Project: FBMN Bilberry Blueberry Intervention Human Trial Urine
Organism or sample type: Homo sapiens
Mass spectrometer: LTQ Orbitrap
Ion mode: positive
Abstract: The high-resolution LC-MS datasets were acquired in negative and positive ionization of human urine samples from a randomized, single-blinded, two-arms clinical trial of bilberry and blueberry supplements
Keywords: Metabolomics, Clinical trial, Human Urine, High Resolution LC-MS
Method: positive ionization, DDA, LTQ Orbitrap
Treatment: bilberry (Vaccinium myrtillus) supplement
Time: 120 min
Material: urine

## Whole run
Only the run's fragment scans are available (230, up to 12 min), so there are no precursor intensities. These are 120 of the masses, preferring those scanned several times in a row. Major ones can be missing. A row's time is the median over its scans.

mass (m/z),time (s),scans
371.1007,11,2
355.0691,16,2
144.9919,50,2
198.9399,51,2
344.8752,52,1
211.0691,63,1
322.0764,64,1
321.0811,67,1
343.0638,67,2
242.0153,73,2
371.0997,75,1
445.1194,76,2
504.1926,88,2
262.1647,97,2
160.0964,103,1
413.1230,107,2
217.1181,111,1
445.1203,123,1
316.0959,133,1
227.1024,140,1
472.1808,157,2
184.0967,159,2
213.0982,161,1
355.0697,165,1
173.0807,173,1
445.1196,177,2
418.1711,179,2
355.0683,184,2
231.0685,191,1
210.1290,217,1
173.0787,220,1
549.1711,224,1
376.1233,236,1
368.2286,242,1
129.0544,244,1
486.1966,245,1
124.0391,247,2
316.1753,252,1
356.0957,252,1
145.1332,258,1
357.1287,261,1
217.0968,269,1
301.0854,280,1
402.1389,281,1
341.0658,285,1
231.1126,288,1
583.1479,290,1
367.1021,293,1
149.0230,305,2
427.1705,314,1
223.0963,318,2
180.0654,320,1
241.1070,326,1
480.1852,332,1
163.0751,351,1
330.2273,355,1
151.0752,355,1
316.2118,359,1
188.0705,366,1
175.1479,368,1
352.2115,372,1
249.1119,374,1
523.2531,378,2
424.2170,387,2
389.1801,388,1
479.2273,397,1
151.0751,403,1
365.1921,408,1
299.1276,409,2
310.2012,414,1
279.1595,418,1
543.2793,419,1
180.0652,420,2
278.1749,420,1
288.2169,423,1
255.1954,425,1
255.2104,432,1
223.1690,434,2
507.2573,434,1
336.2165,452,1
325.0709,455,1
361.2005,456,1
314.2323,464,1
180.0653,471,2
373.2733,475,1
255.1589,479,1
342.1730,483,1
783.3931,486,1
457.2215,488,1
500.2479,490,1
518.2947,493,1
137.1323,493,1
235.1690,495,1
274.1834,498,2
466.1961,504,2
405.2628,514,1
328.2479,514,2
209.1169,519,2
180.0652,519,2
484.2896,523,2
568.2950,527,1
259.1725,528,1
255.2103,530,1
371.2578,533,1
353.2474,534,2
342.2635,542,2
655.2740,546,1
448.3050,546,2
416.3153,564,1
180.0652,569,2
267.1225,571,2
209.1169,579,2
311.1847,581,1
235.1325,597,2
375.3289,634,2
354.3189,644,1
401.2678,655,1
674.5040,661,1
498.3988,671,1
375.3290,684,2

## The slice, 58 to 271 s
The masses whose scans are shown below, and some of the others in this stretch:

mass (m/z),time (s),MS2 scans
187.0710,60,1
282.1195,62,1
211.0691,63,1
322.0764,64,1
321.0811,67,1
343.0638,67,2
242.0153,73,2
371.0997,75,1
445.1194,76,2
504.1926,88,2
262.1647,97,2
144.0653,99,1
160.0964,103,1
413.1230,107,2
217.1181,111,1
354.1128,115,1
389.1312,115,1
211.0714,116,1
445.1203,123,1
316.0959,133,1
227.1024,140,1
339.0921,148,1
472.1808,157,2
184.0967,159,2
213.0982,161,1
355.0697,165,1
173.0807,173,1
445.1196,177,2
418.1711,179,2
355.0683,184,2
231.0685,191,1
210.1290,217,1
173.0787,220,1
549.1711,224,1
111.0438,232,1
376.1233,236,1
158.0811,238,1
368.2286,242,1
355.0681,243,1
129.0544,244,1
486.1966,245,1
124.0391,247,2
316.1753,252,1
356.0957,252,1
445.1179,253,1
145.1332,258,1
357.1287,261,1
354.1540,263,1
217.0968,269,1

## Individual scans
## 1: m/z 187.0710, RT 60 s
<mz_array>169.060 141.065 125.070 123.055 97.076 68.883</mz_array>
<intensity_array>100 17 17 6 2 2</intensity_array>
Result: Ion C7H11N2O4+, likely [M+H]+ of C7H10N2O4; structure open. (p = 0.94).
Peaks:
  123.055 C6H7N2O+ (CH2O2 + H2O lost)
  125.070 C6H9N2O+ (CH2O3 lost)
  141.065 C6H9N2O2+ (CH2O2 lost)
  169.060 C7H9N2O3+ (H2O lost)
Chance of each structure for C7H10N2O4 [M+H]+:
  7% 2,3-dihydroxy-3-(1-methylimidazol-4-yl)propanoic acid, Cn1cnc(C(O)C(O)C(=O)O)c1
  4% Pyroglutamylglycine, O=C(O)CNC(=O)C1CCC(O)=N1
  89% other

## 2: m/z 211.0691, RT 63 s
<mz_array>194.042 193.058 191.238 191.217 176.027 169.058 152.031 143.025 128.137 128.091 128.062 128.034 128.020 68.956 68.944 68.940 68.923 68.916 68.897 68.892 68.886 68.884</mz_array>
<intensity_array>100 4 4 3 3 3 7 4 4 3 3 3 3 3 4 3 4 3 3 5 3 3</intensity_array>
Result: Neutral losses: NH3 to 194.042. Tentative formulas, best first: C7H12N2NaO4+, score 0.31.

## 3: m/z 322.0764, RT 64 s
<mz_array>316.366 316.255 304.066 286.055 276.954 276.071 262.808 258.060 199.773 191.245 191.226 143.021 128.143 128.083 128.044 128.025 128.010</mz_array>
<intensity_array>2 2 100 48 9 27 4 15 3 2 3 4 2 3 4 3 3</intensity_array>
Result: Ion C11H16NO10+, likely [M+H]+ of C11H15NO10; structure open. (p = 0.95). Class: Carboxylic acids and derivatives.
Peaks:
  258.060 C10H12NO7+ (CH2O2 + H2O lost)
  276.071 C10H14NO8+ (CH2O2 lost)
  286.055 C11H12NO8+ (2 H2O lost)
  304.066 C11H14NO9+ (H2O lost)

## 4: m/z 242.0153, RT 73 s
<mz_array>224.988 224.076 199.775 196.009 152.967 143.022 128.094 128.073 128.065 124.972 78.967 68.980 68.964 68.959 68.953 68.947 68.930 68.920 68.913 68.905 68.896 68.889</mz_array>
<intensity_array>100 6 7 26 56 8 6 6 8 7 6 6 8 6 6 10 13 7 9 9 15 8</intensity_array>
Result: Neutral losses: NH3 to 224.988, CH2O2 to 196.009. Tentative formulas, best first: C6H12NO5S2+, score 0.44.

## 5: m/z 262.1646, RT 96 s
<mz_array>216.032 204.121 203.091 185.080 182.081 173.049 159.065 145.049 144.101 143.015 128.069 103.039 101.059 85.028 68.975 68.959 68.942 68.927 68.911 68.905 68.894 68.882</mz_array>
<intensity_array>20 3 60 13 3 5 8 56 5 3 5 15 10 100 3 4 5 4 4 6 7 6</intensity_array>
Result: [M+H]+ of CAR 5:0;O, C12H23NO5 (rule-based lipid annotation).
Peaks:
  85.028 C4H5O2+
  101.059 C5H9O2+
  103.039 C4H7O3+
  144.101 C7H14NO2+
  145.049 C6H9O4+
  159.065 C7H11O4+
  185.080 C9H13O4+
  203.091 C9H15O5+ (C3H9N lost)

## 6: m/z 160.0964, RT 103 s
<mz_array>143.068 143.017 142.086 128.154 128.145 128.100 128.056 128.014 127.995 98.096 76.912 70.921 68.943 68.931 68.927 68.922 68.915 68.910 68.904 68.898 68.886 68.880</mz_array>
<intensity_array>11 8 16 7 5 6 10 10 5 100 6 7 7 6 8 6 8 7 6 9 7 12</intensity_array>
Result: Ion formula C7H14NO3+; adduct and structure open. (p = 0.98).
Peaks:
  98.096 C6H12N+ (CH2O3 lost)
  142.086 C7H12NO2+ (H2O lost)

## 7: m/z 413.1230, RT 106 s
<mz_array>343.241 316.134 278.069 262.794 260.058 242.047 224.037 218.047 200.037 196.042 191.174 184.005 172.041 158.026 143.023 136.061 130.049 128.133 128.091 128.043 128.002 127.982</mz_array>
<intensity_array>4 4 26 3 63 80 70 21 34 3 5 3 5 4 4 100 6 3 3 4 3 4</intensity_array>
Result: Ion C15H21N6O6S+, likely [M+H]+ of C15H20N6O6S; structure open. (p = 0.97). Class: 5'-deoxyribonucleosides.
Peaks:
  130.049 C5H8NO3+
  136.061 C5H6N5+
  158.026 C6H8NO2S+
  172.041 C7H10NO2S+
  200.037 C8H10NO3S+
  218.047 C8H12NO4S+
  224.037 C10H10NO3S+
  242.047 C10H12NO4S+
  260.058 C10H14NO5S+
  278.069 C10H16NO6S+
Chance of each structure for C15H20N6O6S [M+H]+:
  19% CC(=O)NC(CSCC1OC(n2cnc3c(N)ncnc32)C(O)C1O)C(=O)O (in silico)
  81% other

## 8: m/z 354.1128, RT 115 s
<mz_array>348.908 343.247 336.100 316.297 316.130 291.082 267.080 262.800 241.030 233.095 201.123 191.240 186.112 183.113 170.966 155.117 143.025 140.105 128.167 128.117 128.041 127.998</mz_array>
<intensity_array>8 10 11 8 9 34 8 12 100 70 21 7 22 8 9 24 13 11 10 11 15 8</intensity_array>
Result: Unknown.

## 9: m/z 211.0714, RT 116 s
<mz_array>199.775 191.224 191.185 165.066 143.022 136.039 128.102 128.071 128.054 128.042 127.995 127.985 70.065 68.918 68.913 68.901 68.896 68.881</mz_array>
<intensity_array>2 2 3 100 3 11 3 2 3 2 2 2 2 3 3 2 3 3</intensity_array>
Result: Ion C9H11N2O4+, likely [M+H]+ of C9H10N2O4; structure open. (p = 0.98). Class: Carboxylic acids and derivatives.
Peaks:
  136.039 C7H6NO2+ (C2H5NO2 lost)
  165.066 C8H9N2O2+ (CH2O2 lost)

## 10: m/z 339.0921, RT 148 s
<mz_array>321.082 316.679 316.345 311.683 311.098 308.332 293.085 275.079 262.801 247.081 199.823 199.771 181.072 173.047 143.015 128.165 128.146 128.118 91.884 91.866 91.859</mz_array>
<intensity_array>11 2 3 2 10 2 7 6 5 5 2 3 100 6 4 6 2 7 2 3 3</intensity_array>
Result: Neutral losses: H2O to 321.082. Tentative formulas, best first: C13H15N4O7+, score 0.09.

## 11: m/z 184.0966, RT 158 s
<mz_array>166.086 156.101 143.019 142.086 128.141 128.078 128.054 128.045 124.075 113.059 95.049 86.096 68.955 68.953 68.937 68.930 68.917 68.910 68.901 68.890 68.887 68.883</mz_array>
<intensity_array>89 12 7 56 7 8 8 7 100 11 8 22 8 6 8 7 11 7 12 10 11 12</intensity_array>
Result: Ion formula C9H14NO3+; adduct and structure open. (p = 0.99).
Peaks:
  86.096 C5H12N+ (C4H2O3 lost)
  95.049 C6H7O+ (C3H7NO2 lost)
  113.059 C6H9O2+ (C3H5NO lost)
  124.075 C7H10NO+ (C2H4O2 lost)
  142.086 C7H12NO2+ (C2H2O lost)
  156.101 C8H14NO2+ (CO lost)
  166.086 C9H12NO2+ (H2O lost)

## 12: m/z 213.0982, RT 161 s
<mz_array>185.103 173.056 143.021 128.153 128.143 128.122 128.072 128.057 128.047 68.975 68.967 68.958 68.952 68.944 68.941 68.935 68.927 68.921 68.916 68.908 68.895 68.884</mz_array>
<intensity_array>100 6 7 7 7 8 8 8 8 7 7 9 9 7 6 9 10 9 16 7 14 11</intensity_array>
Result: Neutral losses: CO to 185.103.

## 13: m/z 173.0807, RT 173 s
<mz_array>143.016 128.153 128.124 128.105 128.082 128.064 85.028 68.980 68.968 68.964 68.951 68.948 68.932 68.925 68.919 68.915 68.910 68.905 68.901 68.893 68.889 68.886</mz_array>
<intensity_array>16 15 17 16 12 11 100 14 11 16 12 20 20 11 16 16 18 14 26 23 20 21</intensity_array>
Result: Ion formula C8H13O4+; adduct and structure open. Some main peaks are unassigned, so the spectrum may be mixed.

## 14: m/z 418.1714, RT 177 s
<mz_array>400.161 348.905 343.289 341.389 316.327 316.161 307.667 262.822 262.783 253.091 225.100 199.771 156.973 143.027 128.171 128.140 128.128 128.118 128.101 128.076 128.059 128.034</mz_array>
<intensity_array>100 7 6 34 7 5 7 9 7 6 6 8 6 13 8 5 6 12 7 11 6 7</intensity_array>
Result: Neutral losses: H2O to 400.161.

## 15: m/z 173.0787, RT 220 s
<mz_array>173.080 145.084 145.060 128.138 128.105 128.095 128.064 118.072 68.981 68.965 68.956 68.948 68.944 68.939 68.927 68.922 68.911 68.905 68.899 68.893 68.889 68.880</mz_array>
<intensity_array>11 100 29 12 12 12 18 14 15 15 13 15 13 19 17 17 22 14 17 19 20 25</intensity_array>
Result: Neutral losses: CO to 145.084.

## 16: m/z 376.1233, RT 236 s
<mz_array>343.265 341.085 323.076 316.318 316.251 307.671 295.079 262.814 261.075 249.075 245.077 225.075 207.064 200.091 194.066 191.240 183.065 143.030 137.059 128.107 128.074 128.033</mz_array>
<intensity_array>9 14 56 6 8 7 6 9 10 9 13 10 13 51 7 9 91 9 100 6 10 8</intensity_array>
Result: Ion formula C15H22NO10+; adduct and structure open. (p = 1.00). Class: Organooxygen compounds.
Peaks:
  137.059 C8H9O2+
  183.065 C9H11O4+
  194.066 C6H12NO6+
  200.091 C9H14NO4+
  207.064 C11H11O4+
  225.075 C11H13O5+
  249.075 C13H13O5+
  261.075 C14H13O5+
  323.076 C15H15O8+ (2 H2O + NH3 lost)
  341.085 C15H17O9+ (H2O + NH3 lost)

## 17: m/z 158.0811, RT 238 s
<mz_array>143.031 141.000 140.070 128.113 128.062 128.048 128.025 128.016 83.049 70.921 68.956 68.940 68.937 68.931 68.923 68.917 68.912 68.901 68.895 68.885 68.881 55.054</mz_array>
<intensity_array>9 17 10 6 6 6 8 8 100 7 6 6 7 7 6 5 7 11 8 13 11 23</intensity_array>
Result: Ion formula C7H12NO3+; adduct and structure open. (p = 1.00).
Peaks:
  55.054 C4H7+
  83.049 C5H7O+ (C2H5NO2 lost)
  140.070 C7H10NO2+ (H2O lost)

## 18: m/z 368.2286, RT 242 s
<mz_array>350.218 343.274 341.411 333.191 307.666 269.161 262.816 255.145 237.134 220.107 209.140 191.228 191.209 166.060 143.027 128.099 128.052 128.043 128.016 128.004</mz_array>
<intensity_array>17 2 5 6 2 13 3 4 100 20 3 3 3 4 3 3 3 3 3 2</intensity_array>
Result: [M+H]+ of C17H29N5O4; a weak lead is CC(C)CC(NC(=O)C(Cc1cnc[nH]1)NC(=O)C(N)C(C)C)C(=O)O or something close to it. (p = 0.50). Class: Polypeptides.
Peaks:
  220.107 C11H14N3O2+
  237.134 C11H17N4O2+
  255.145 C11H19N4O3+
  269.161 C12H21N4O3+ (C5H9NO lost)
  333.191 C17H25N4O3+ (H2O + NH3 lost)
  350.218 C17H28N5O3+ (H2O lost)

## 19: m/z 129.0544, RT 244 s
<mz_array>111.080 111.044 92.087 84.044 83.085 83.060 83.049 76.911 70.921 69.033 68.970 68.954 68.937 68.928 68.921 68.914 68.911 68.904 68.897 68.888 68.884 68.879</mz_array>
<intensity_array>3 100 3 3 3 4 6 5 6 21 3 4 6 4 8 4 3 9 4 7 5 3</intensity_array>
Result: Ion C6H9O3+, likely [M+H]+ of C6H8O3; structure open. (p = 0.81).
Peaks:
  69.033 C4H5O+ (C2H4O2 lost)
  83.049 C5H7O+ (CH2O2 lost)
  111.044 C6H7O2+ (H2O lost)

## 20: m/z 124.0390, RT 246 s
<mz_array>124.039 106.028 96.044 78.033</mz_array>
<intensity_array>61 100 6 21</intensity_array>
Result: Ion formula C6H6NO2+; adduct and structure open. (p = 1.00). Class: Pyridines and derivatives.
Peaks:
  78.033 C5H4N+ (CH2O2 lost)
  96.044 C5H6NO+ (CO lost)
  106.028 C6H4NO+ (H2O lost)
  124.039 precursor

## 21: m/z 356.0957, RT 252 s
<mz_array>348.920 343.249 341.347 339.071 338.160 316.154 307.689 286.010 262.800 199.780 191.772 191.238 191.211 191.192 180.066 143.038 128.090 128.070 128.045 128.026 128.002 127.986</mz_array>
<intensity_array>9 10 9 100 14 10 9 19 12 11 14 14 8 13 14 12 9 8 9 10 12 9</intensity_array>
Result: Tentative formulas, best first: C15H17F2N3O3P+, score 0.19.

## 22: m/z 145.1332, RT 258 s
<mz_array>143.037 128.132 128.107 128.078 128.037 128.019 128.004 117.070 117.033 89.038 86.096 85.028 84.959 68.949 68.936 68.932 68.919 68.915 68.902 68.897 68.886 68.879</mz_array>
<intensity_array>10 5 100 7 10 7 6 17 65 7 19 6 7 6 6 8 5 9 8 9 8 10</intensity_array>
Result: Ion C7H17N2O+, likely [M+H]+ of C7H16N2O; structure open. (p = 0.80).
Peaks:
  86.096 C5H12N+ (C2H5NO lost)
  128.107 C7H14NO+ (NH3 lost)

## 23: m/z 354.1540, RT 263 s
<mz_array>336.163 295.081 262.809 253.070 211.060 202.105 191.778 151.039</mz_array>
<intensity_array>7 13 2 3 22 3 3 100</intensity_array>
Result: Ion formula C17H24NO7+; adduct and structure open. (p = 1.00).
Peaks:
  151.039 C8H7O3+
  211.060 C10H11O5+
  295.081 C14H15O7+ (C3H9N lost)

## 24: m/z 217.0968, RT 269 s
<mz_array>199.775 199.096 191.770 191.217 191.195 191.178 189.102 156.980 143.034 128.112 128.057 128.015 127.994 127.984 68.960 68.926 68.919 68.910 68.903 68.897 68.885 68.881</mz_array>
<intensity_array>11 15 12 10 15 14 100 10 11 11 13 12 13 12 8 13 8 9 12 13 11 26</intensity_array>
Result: Ion C12H13N2O2+, likely [M+H]+ of C12H12N2O2; structure open. Some main peaks are unassigned, so the spectrum may be mixed.

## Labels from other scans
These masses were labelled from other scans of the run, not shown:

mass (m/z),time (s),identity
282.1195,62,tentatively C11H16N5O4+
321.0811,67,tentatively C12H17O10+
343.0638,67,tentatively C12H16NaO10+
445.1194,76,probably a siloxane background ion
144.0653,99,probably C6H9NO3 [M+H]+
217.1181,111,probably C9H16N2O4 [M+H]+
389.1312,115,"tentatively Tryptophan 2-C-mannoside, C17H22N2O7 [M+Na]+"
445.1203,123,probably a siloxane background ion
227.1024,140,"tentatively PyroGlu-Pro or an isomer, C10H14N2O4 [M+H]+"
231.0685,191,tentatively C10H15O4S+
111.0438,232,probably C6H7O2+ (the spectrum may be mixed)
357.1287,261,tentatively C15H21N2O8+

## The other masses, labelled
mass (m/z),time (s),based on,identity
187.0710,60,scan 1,probably C7H10N2O4 [M+H]+
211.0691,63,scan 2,unknown
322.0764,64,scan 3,probably C11H15NO10 [M+H]+
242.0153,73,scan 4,unknown
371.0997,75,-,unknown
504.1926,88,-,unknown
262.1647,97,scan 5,"CAR 5:0;O, C12H23NO5 [M+H]+"
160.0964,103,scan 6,C7H14NO3+
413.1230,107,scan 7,probably C15H20N6O6S [M+H]+
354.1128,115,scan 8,unknown
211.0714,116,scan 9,probably C9H10N2O4 [M+H]+
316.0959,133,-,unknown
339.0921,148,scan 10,unknown
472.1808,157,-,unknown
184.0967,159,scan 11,C9H14NO3+
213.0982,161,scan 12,unknown
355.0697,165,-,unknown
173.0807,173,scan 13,probably C8H13O4+ (the spectrum may be mixed)
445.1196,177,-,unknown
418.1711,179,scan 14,unknown
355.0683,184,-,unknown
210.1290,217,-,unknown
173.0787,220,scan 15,unknown
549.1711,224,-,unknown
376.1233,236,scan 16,C15H22NO10+
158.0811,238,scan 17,C7H12NO3+
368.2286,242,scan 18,"tentatively CC(C)CC(NC(=O)C(Cc1cnc[nH]1)NC(=O)C(N)C(C)C)C(=O)O or an isomer, C17H29N5O4 [M+H]+"
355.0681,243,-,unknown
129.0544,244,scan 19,probably C6H8O3 [M+H]+
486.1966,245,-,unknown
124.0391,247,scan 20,C6H6NO2+
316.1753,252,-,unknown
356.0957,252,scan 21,unknown
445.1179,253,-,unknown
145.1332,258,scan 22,probably C7H16N2O [M+H]+
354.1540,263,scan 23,C17H24NO7+
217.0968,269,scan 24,probably C12H12N2O2 [M+H]+ (the spectrum may be mixed)